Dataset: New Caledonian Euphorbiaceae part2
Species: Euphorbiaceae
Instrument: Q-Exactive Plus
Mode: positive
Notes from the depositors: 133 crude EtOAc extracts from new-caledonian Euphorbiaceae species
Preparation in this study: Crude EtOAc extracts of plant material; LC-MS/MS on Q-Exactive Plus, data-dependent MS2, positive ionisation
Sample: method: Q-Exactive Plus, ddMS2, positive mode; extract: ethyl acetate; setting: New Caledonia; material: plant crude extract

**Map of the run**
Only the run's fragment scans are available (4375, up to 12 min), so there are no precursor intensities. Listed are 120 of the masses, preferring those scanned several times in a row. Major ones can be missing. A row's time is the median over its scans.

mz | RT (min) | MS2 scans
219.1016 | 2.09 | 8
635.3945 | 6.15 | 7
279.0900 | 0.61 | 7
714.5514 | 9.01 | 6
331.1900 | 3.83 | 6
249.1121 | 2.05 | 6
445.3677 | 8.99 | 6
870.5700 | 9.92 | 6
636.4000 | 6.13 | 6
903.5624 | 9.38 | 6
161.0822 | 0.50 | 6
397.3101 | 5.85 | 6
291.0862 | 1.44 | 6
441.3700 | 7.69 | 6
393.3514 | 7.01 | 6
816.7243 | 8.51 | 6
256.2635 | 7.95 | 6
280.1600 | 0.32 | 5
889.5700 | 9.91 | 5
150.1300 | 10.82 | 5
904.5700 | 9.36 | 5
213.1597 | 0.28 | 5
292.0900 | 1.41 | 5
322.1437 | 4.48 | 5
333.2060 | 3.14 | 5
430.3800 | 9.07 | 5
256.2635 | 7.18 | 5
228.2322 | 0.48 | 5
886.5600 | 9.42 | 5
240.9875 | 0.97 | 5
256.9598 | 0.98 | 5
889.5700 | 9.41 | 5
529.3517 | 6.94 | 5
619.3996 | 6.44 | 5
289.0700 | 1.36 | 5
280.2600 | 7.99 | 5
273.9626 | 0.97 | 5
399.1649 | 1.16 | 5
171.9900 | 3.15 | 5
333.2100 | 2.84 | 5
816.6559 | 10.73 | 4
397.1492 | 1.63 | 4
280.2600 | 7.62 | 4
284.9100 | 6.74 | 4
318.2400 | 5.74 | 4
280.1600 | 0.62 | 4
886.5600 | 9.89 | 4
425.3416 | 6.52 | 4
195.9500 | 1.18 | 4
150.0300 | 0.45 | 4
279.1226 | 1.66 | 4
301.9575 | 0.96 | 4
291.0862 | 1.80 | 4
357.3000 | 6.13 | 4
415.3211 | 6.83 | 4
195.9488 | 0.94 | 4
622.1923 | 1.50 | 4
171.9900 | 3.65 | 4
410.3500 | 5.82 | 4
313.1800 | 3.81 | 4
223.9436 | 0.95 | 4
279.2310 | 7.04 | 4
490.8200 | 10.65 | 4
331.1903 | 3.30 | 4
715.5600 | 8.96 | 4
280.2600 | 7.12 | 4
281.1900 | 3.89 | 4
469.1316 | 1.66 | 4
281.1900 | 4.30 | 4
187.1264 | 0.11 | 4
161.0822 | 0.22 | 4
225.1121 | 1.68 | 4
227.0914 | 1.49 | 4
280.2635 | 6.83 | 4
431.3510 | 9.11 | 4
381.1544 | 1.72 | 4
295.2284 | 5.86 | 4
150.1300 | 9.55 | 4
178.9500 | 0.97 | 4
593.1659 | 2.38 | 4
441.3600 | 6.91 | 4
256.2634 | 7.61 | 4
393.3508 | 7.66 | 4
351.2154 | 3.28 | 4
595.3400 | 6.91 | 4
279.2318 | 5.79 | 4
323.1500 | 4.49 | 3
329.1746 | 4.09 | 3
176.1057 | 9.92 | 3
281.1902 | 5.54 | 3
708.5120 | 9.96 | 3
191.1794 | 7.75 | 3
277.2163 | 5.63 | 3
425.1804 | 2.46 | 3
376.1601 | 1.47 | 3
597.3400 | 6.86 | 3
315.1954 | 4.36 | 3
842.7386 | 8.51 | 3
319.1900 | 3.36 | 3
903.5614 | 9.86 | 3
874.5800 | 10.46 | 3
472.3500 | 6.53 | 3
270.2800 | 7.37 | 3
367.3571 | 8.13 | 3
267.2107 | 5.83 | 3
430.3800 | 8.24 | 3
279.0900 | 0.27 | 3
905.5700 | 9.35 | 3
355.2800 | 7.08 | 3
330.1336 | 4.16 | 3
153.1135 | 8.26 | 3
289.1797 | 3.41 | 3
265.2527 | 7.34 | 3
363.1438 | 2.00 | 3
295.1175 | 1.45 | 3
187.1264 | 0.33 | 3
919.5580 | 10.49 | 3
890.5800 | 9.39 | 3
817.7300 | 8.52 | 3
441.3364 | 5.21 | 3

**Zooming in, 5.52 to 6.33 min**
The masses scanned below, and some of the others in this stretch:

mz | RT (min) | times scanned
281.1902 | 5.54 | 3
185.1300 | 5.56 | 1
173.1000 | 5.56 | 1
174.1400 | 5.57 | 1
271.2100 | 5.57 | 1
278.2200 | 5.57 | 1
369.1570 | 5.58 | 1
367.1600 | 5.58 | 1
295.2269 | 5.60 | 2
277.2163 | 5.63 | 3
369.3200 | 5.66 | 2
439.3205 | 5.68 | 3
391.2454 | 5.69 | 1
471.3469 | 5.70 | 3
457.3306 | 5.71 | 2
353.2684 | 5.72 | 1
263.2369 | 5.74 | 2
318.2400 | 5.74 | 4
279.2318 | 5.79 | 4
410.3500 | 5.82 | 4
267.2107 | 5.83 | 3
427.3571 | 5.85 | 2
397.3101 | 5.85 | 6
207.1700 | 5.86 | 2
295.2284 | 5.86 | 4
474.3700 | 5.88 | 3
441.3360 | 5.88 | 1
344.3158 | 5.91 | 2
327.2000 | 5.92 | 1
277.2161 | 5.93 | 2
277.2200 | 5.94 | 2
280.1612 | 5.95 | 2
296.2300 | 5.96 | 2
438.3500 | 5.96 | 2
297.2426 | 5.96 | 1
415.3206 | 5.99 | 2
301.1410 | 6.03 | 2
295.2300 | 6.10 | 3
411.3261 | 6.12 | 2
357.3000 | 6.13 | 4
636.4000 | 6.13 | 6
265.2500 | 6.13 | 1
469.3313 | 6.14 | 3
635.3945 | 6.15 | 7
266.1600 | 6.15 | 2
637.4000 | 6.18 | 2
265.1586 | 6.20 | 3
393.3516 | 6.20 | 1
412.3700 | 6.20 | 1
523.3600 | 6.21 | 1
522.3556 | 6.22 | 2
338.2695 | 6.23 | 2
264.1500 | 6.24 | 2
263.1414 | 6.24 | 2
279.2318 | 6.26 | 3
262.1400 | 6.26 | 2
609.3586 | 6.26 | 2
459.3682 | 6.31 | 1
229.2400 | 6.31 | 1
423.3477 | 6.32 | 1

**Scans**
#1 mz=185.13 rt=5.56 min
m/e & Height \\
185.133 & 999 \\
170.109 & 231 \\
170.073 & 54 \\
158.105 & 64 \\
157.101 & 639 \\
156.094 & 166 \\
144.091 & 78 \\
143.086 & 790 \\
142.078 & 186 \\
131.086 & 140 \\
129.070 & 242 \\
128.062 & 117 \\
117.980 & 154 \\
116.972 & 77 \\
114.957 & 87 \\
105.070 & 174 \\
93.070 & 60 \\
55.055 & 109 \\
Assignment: Small ions: 105.070 C8H9+, 93.070 C7H9+. Formula: undetermined. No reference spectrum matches.

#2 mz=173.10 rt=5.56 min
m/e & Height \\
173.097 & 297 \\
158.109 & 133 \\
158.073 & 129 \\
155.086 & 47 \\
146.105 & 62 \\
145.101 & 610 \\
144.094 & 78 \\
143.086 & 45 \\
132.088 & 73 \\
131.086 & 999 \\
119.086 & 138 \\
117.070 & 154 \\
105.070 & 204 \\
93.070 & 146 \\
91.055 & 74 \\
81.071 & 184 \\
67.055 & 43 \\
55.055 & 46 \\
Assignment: Small ions: 81.071 C6H9+. Formula: undetermined. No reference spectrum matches.

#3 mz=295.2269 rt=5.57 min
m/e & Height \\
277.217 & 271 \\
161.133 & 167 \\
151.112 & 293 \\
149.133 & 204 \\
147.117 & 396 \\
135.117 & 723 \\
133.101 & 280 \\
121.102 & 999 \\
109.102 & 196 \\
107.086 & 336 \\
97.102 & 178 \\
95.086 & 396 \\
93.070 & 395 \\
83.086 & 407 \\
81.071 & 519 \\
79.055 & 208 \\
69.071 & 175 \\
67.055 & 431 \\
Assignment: C18H30O3, [M+H]+: FA 18:3;O or an isomer (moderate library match).
Peak assignments:
  277.217: C18H29O2+
  161.133: C12H17+
  151.112: C10H15O+
  149.133: C11H17+
  147.117: C11H15+
  135.117: C10H15+
  133.101: C10H13+
  109.102: C8H13+
  107.086: C8H11+
  97.102: C7H13+
  95.086: C7H11+
  93.070: C7H9+
  83.086: C6H11+
  81.071: C6H9+
  79.055: C6H7+
  69.071: C5H9+
  67.055: C5H7+

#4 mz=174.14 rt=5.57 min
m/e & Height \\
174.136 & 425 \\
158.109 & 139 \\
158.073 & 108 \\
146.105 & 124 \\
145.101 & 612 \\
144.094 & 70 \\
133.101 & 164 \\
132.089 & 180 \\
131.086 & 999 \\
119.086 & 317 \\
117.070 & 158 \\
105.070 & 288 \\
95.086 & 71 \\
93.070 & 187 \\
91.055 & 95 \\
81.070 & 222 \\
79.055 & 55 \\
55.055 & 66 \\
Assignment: Small ions: 145.101 C11H13+, 133.101 C10H13+, 131.086 C10H11+, 119.086 C9H11+, 117.070 C9H9+, 105.070 C8H9+, 95.086 C7H11+. Formula: undetermined. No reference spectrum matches.

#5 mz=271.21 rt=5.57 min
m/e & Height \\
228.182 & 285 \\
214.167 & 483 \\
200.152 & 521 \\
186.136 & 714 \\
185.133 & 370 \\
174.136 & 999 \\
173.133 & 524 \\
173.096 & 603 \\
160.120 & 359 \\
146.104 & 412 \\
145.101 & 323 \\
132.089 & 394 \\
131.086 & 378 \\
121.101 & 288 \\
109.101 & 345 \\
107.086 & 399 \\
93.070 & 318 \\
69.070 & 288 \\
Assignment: Small ions: 109.101 C8H13+, 69.070 C5H9+. Formula: undetermined. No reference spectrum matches.

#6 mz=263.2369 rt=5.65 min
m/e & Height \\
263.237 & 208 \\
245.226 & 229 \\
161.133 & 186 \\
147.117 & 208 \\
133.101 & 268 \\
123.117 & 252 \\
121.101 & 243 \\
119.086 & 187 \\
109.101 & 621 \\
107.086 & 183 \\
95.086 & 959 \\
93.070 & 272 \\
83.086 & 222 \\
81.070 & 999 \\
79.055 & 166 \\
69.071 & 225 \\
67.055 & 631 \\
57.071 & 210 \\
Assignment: Lipid FA 18:2 (C18H32O2, [M+H-H2O]+), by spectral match. Double-bond position and branching are not determined.
Peak assignments:
  263.237: precursor
  161.133: C12H17+
  147.117: C11H15+
  133.101: C10H13+
  123.117: C9H15+
  119.086: C9H11+
  109.101: C8H13+
  107.086: C8H11+
  95.086: C7H11+
  93.070: C7H9+
  83.086: C6H11+
  81.070: C6H9+
  79.055: C6H7+
  69.071: C5H9+
  67.055: C5H7+
  57.071: C4H9+

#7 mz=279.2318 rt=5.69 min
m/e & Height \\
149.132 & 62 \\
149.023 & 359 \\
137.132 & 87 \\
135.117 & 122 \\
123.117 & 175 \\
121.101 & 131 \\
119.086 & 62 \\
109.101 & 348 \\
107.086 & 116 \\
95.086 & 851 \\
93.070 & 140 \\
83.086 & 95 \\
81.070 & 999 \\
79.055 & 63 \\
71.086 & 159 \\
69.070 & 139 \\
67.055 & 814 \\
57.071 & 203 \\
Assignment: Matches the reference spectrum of FA 18:2;O: C18H32O3, ion [M+H-H2O]+. Belongs to fatty acid.
Peak assignments:
  149.132: C11H17+
  137.132: C10H17+
  135.117: C10H15+
  123.117: C9H15+
  119.086: C9H11+
  109.101: C8H13+
  107.086: C8H11+
  95.086: C7H11+
  93.070: C7H9+
  83.086: C6H11+
  81.070: C6H9+
  79.055: C6H7+
  71.086: C5H11+
  69.070: C5H9+
  67.055: C5H7+
  57.071: C4H9+

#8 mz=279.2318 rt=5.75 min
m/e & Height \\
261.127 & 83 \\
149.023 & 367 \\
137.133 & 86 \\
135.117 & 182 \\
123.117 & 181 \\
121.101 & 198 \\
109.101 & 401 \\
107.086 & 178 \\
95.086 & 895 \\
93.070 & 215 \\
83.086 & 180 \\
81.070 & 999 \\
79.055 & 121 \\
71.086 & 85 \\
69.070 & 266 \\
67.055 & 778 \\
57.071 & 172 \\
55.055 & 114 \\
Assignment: FA 18:2;O, C18H32O3, [M+H-H2O]+ (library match). Compound class: fatty acid.
Peak assignments:
  137.133: C10H17+
  135.117: C10H15+
  123.117: C9H15+
  109.101: C8H13+
  107.086: C8H11+
  95.086: C7H11+
  93.070: C7H9+
  83.086: C6H11+
  81.070: C6H9+
  79.055: C6H7+
  71.086: C5H11+
  69.070: C5H9+
  67.055: C5H7+
  57.071: C4H9+
  55.055: C4H7+

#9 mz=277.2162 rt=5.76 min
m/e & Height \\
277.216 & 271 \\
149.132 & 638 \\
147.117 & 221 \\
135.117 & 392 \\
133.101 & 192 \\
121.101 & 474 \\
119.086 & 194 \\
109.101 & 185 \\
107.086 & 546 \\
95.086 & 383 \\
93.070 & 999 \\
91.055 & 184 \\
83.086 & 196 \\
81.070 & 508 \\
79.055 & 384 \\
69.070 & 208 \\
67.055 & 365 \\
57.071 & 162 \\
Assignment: Appears at about the same time as scan 3, and together they fit one molecule, C18H30O3, as [M+H]+ there and [M+H-H2O]+ here. C18H30O3, seen as [M+H-H2O]+: FA 18:3;O.
Peak assignments:
  277.216: precursor
  149.132: C11H17+
  147.117: C11H15+
  135.117: C10H15+
  133.101: C10H13+
  119.086: C9H11+
  109.101: C8H13+
  107.086: C8H11+
  95.086: C7H11+
  93.070: C7H9+
  91.055: C7H7+
  83.086: C6H11+
  81.070: C6H9+
  79.055: C6H7+
  69.070: C5H9+
  67.055: C5H7+
  57.071: C4H9+

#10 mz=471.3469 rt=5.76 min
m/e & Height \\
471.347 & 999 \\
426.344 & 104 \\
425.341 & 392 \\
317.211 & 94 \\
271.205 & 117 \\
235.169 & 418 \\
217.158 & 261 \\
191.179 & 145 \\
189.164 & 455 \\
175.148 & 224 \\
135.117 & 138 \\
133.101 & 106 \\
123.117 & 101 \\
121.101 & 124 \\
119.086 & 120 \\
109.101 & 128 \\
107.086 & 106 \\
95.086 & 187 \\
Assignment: Formula C30H46O4, ion [M+H]+. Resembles enoxolone (CC1(C(=O)O)CCC2(C)CCC3(C)C(=CC(=O)C4C5(C)CCC(O)C(C)(C)C5CCC43C)C2C1) but not peak for peak; possibly an isomer. Ambiguous: CC1(C(=O)O)CCC2(C)CCC3(C)C(=C2C1)CC(=O)C1C2(C)CCC(O)C(C)(C)C2CCC13C fits too.
Peak assignments:
  471.347: precursor
  425.341: C29H45O2+
  317.211: C20H29O3+
  271.205: C19H27O+
  235.169: C15H23O2+
  217.158: C15H21O+
  191.179: C14H23+
  189.164: C14H21+
  175.148: C13H19+
  135.117: C10H15+
  133.101: C10H13+
  123.117: C9H15+
  119.086: C9H11+
  109.101: C8H13+
  107.086: C8H11+
  95.086: C7H11+

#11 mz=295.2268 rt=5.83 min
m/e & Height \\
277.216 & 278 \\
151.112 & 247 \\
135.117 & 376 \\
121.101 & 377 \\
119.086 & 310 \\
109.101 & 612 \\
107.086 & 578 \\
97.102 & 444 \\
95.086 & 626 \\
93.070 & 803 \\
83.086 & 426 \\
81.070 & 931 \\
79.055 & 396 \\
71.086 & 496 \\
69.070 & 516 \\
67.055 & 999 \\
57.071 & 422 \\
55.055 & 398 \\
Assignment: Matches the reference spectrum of FA 18:3;O: C18H30O3, ion [M+H]+. Class: fatty acid.
Peak assignments:
  277.216: C18H29O2+
  151.112: C10H15O+
  135.117: C10H15+
  119.086: C9H11+
  109.101: C8H13+
  107.086: C8H11+
  97.102: C7H13+
  95.086: C7H11+
  93.070: C7H9+
  83.086: C6H11+
  81.070: C6H9+
  79.055: C6H7+
  71.086: C5H11+
  69.070: C5H9+
  67.055: C5H7+
  57.071: C4H9+
  55.055: C4H7+

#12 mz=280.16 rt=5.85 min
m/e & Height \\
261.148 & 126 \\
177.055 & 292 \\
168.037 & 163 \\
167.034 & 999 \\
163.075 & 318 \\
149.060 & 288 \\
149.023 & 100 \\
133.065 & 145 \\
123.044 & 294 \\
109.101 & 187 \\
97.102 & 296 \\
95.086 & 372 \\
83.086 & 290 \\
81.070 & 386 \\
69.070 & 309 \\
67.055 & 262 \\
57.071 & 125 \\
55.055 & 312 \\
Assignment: Small ions: 97.102 C7H13+, 83.086 C6H11+, 81.070 C6H9+, 69.070 C5H9+. Formula: undetermined. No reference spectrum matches.

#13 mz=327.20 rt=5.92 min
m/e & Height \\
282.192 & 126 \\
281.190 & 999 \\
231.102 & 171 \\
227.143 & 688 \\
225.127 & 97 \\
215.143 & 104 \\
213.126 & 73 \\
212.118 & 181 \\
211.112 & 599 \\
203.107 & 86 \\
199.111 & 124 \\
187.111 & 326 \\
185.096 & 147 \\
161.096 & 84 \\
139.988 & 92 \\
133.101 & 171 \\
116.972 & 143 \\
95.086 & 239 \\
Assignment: Small ions: 133.101 C10H13+, 95.086 C7H11+. Formula: undetermined. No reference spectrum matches.

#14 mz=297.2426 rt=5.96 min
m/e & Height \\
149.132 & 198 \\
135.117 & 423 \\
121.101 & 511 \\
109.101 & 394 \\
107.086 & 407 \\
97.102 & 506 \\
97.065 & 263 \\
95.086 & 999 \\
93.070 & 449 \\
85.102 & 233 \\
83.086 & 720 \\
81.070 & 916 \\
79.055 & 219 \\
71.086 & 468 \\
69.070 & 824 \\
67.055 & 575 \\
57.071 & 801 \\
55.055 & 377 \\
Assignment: Lipid FA 18:2;O (C18H32O3, [M+H]+), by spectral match. Belongs to fatty acid.
Peak assignments:
  149.132: C11H17+
  135.117: C10H15+
  109.101: C8H13+
  107.086: C8H11+
  97.102: C7H13+
  97.065: C6H9O+
  95.086: C7H11+
  93.070: C7H9+
  83.086: C6H11+
  81.070: C6H9+
  79.055: C6H7+
  71.086: C5H11+
  69.070: C5H9+
  67.055: C5H7+
  57.071: C4H9+
  55.055: C4H7+

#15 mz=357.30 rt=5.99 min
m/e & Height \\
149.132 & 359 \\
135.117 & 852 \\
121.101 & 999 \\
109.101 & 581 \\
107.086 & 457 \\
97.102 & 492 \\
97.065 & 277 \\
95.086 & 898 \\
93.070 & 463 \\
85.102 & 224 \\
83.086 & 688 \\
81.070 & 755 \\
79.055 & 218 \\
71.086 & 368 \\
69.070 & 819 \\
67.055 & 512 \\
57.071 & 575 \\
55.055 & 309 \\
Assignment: [M+H]+ of MG 18:1, C21H40O4; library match, given at the level the spectrum supports. Belongs to monoacylglycerol.
Peak assignments:
  149.132: C11H17+
  135.117: C10H15+
  109.101: C8H13+
  107.086: C8H11+
  97.102: C7H13+
  97.065: C6H9O+
  95.086: C7H11+
  93.070: C7H9+
  85.102: C6H13+
  83.086: C6H11+
  81.070: C6H9+
  79.055: C6H7+
  71.086: C5H11+
  69.070: C5H9+
  67.055: C5H7+
  57.071: C4H9+
  55.055: C4H7+

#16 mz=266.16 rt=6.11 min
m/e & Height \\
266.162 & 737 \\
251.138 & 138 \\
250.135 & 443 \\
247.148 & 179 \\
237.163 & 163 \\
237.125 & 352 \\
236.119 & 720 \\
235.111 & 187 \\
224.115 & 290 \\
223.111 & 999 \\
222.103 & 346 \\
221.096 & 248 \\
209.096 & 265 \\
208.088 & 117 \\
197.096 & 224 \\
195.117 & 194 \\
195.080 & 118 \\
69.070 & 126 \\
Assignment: Small ions: 69.070 C5H9+. Formula: undetermined. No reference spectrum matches.

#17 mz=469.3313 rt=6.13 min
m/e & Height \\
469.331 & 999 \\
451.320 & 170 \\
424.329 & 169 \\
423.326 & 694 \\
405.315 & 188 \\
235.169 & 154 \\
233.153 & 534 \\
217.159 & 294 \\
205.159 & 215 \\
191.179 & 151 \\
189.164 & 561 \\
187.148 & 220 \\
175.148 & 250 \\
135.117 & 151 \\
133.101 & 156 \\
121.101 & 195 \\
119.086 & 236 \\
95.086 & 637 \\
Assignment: [M+H]+ of C30H44O4; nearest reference CC1(C(=O)O)CCC2(C)CCC3(C)C(=C2C1)CC(=O)C1C2(C)CCC(=O)C(C)(C)C2CCC13C, or a close isomer.
Peak assignments:
  469.331: precursor
  451.320: C30H43O3+
  423.326: C29H43O2+
  405.315: C29H41O+
  233.153: C15H21O2+
  217.159: C15H21O+
  205.159: C14H21O+
  189.164: C14H21+
  175.148: C13H19+
  135.117: C10H15+
  133.101: C10H13+
  119.086: C9H11+
  95.086: C7H11+

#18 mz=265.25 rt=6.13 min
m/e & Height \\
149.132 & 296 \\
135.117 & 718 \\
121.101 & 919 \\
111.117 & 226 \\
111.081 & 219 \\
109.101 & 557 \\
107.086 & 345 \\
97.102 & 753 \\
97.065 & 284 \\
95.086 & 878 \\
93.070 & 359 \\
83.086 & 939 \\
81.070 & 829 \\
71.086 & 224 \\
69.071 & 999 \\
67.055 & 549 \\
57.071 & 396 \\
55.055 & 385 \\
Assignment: Small ions: 71.086 C5H11+. Formula: undetermined. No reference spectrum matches.

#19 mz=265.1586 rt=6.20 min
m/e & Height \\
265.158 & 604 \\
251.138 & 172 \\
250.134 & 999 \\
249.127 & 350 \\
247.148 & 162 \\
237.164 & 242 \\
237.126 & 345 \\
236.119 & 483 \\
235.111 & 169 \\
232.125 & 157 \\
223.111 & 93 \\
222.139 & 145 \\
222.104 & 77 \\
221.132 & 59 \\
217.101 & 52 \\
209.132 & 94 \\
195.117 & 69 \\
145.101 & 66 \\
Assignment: Small ions: 145.101 C11H13+. Formula: undetermined. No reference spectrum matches.

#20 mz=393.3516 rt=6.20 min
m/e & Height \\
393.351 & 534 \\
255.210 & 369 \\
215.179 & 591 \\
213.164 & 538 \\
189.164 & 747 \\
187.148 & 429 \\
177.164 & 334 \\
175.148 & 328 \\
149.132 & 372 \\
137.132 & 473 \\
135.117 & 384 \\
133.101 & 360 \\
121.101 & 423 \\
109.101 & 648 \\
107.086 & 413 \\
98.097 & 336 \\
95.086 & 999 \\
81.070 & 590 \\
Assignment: Small ions: 149.132 C11H17+, 137.132 C10H17+, 135.117 C10H15+, 133.101 C10H13+, 109.101 C8H13+, 107.086 C8H11+, 98.097 C6H12N+, 95.086 C7H11+, 81.070 C6H9+. Formula: undetermined. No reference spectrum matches.

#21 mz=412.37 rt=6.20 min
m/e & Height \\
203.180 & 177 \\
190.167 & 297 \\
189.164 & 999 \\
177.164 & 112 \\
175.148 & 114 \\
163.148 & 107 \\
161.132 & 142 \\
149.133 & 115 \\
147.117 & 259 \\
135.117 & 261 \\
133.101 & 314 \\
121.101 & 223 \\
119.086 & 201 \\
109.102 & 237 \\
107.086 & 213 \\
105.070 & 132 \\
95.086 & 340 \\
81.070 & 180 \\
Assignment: Small ions: 163.148 C12H19+, 161.132 C12H17+, 149.133 C11H17+, 147.117 C11H15+, 135.117 C10H15+, 133.101 C10H13+, 119.086 C9H11+, 109.102 C8H13+, 107.086 C8H11+, 105.070 C8H9+, 95.086 C7H11+, 81.070 C6H9+. Formula: undetermined. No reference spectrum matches.

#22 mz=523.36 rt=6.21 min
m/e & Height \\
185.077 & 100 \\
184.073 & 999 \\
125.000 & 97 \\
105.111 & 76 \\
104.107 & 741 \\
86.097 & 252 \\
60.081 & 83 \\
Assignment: Ion formula C26H53NO7P+; adduct and structure open. Estimated probability 0.98. Class: Glycerophospholipids. What was isolated is the M+1 isotope of that ion.

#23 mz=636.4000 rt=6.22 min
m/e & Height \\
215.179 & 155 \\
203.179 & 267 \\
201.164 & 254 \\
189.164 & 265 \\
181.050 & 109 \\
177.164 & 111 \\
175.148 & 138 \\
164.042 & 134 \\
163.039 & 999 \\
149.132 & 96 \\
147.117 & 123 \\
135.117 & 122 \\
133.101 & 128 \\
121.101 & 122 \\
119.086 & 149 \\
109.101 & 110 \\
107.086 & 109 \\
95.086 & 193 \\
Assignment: Small ions: 149.132 C11H17+, 147.117 C11H15+, 135.117 C10H15+, 133.101 C10H13+, 119.086 C9H11+, 109.101 C8H13+, 107.086 C8H11+, 95.086 C7H11+. Formula: undetermined. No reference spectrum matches.

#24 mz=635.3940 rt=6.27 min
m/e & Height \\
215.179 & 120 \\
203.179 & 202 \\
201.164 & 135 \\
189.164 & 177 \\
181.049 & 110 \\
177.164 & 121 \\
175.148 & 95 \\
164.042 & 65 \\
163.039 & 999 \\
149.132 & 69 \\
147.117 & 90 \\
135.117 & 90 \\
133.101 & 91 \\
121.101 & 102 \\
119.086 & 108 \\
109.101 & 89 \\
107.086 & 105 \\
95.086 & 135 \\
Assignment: Small ions: 149.132 C11H17+, 147.117 C11H15+, 135.117 C10H15+, 133.101 C10H13+, 119.086 C9H11+, 109.101 C8H13+, 107.086 C8H11+, 95.086 C7H11+. Formula: undetermined. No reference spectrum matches.

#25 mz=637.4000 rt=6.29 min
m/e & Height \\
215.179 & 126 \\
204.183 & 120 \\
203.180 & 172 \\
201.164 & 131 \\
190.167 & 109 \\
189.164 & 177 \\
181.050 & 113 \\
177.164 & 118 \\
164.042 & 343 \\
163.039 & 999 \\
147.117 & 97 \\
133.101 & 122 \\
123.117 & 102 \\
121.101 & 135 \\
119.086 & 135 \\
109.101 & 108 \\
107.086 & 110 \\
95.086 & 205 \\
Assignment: Tentative composition C39H55O7+. What was isolated is the M+2 isotope of that ion. Estimated probability 0.65.

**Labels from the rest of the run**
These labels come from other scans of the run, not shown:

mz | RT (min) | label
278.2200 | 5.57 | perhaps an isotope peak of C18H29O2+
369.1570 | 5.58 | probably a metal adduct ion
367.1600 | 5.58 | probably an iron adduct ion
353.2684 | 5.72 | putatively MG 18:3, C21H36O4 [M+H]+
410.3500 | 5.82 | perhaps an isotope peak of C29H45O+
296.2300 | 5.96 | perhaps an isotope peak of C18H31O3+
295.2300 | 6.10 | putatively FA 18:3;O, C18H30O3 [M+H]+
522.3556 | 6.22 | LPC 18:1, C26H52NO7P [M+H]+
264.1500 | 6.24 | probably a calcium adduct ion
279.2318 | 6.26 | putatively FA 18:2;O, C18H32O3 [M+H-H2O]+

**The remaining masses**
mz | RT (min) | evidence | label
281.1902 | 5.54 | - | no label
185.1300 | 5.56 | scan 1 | no label
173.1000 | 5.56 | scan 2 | no label
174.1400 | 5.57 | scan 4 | no label
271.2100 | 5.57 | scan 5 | no label
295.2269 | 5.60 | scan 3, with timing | probably [M+H]+ of the molecule that gives 277.2163 (putatively FA 18:3;O)
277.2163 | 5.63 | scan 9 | putatively FA 18:3;O, C18H30O3 [M+H-H2O]+
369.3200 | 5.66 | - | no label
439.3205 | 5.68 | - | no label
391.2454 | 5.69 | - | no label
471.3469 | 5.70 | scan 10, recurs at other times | tentatively enoxolone or an isomer, C30H46O4 [M+H]+ (perhaps background, or a peak's tail)
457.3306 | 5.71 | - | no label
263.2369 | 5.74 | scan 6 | putatively FA 18:2, C18H32O2 [M+H-H2O]+
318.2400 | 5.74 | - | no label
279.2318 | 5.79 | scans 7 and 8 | putatively FA 18:2;O, C18H32O3 [M+H-H2O]+
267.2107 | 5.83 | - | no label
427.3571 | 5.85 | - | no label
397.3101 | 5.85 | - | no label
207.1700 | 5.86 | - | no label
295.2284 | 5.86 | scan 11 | putatively FA 18:3;O, C18H30O3 [M+H]+
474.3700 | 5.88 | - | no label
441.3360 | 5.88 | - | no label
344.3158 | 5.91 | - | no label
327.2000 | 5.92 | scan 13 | no label
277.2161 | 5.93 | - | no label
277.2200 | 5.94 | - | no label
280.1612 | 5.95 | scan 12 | no label
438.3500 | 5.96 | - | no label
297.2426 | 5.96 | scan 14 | putatively FA 18:2;O, C18H32O3 [M+H]+
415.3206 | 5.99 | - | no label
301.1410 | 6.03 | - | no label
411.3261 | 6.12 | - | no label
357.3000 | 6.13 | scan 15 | putatively MG 18:1, C21H40O4 [M+H]+
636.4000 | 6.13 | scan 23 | no label
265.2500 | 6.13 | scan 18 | no label
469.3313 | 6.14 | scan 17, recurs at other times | tentatively CC1(C(=O)O)CCC2(C)CCC3(C)C(=C2C1)CC(=O)C1C2(C)CCC(=O)C(C)(C)C2CCC13C or an isomer, C30H44O4 [M+H]+ (perhaps background, or a peak's tail)
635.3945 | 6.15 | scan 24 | no label
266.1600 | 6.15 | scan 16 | no label
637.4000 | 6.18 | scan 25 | perhaps an isotope peak of C39H55O7+
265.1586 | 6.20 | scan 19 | no label
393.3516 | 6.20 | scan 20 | no label
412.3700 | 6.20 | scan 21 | no label
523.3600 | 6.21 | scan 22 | perhaps an isotope peak of C26H53NO7P+
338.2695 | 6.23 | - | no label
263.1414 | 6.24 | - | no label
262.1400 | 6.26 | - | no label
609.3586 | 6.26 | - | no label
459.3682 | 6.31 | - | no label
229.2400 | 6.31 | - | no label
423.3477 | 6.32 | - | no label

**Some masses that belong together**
- At 5.63 min, 2 masses probably come from one molecule, putatively FA 18:3;O (C18H30O3): 277.2163 [M+H-H2O]+ and 295.2269 [M+H]+.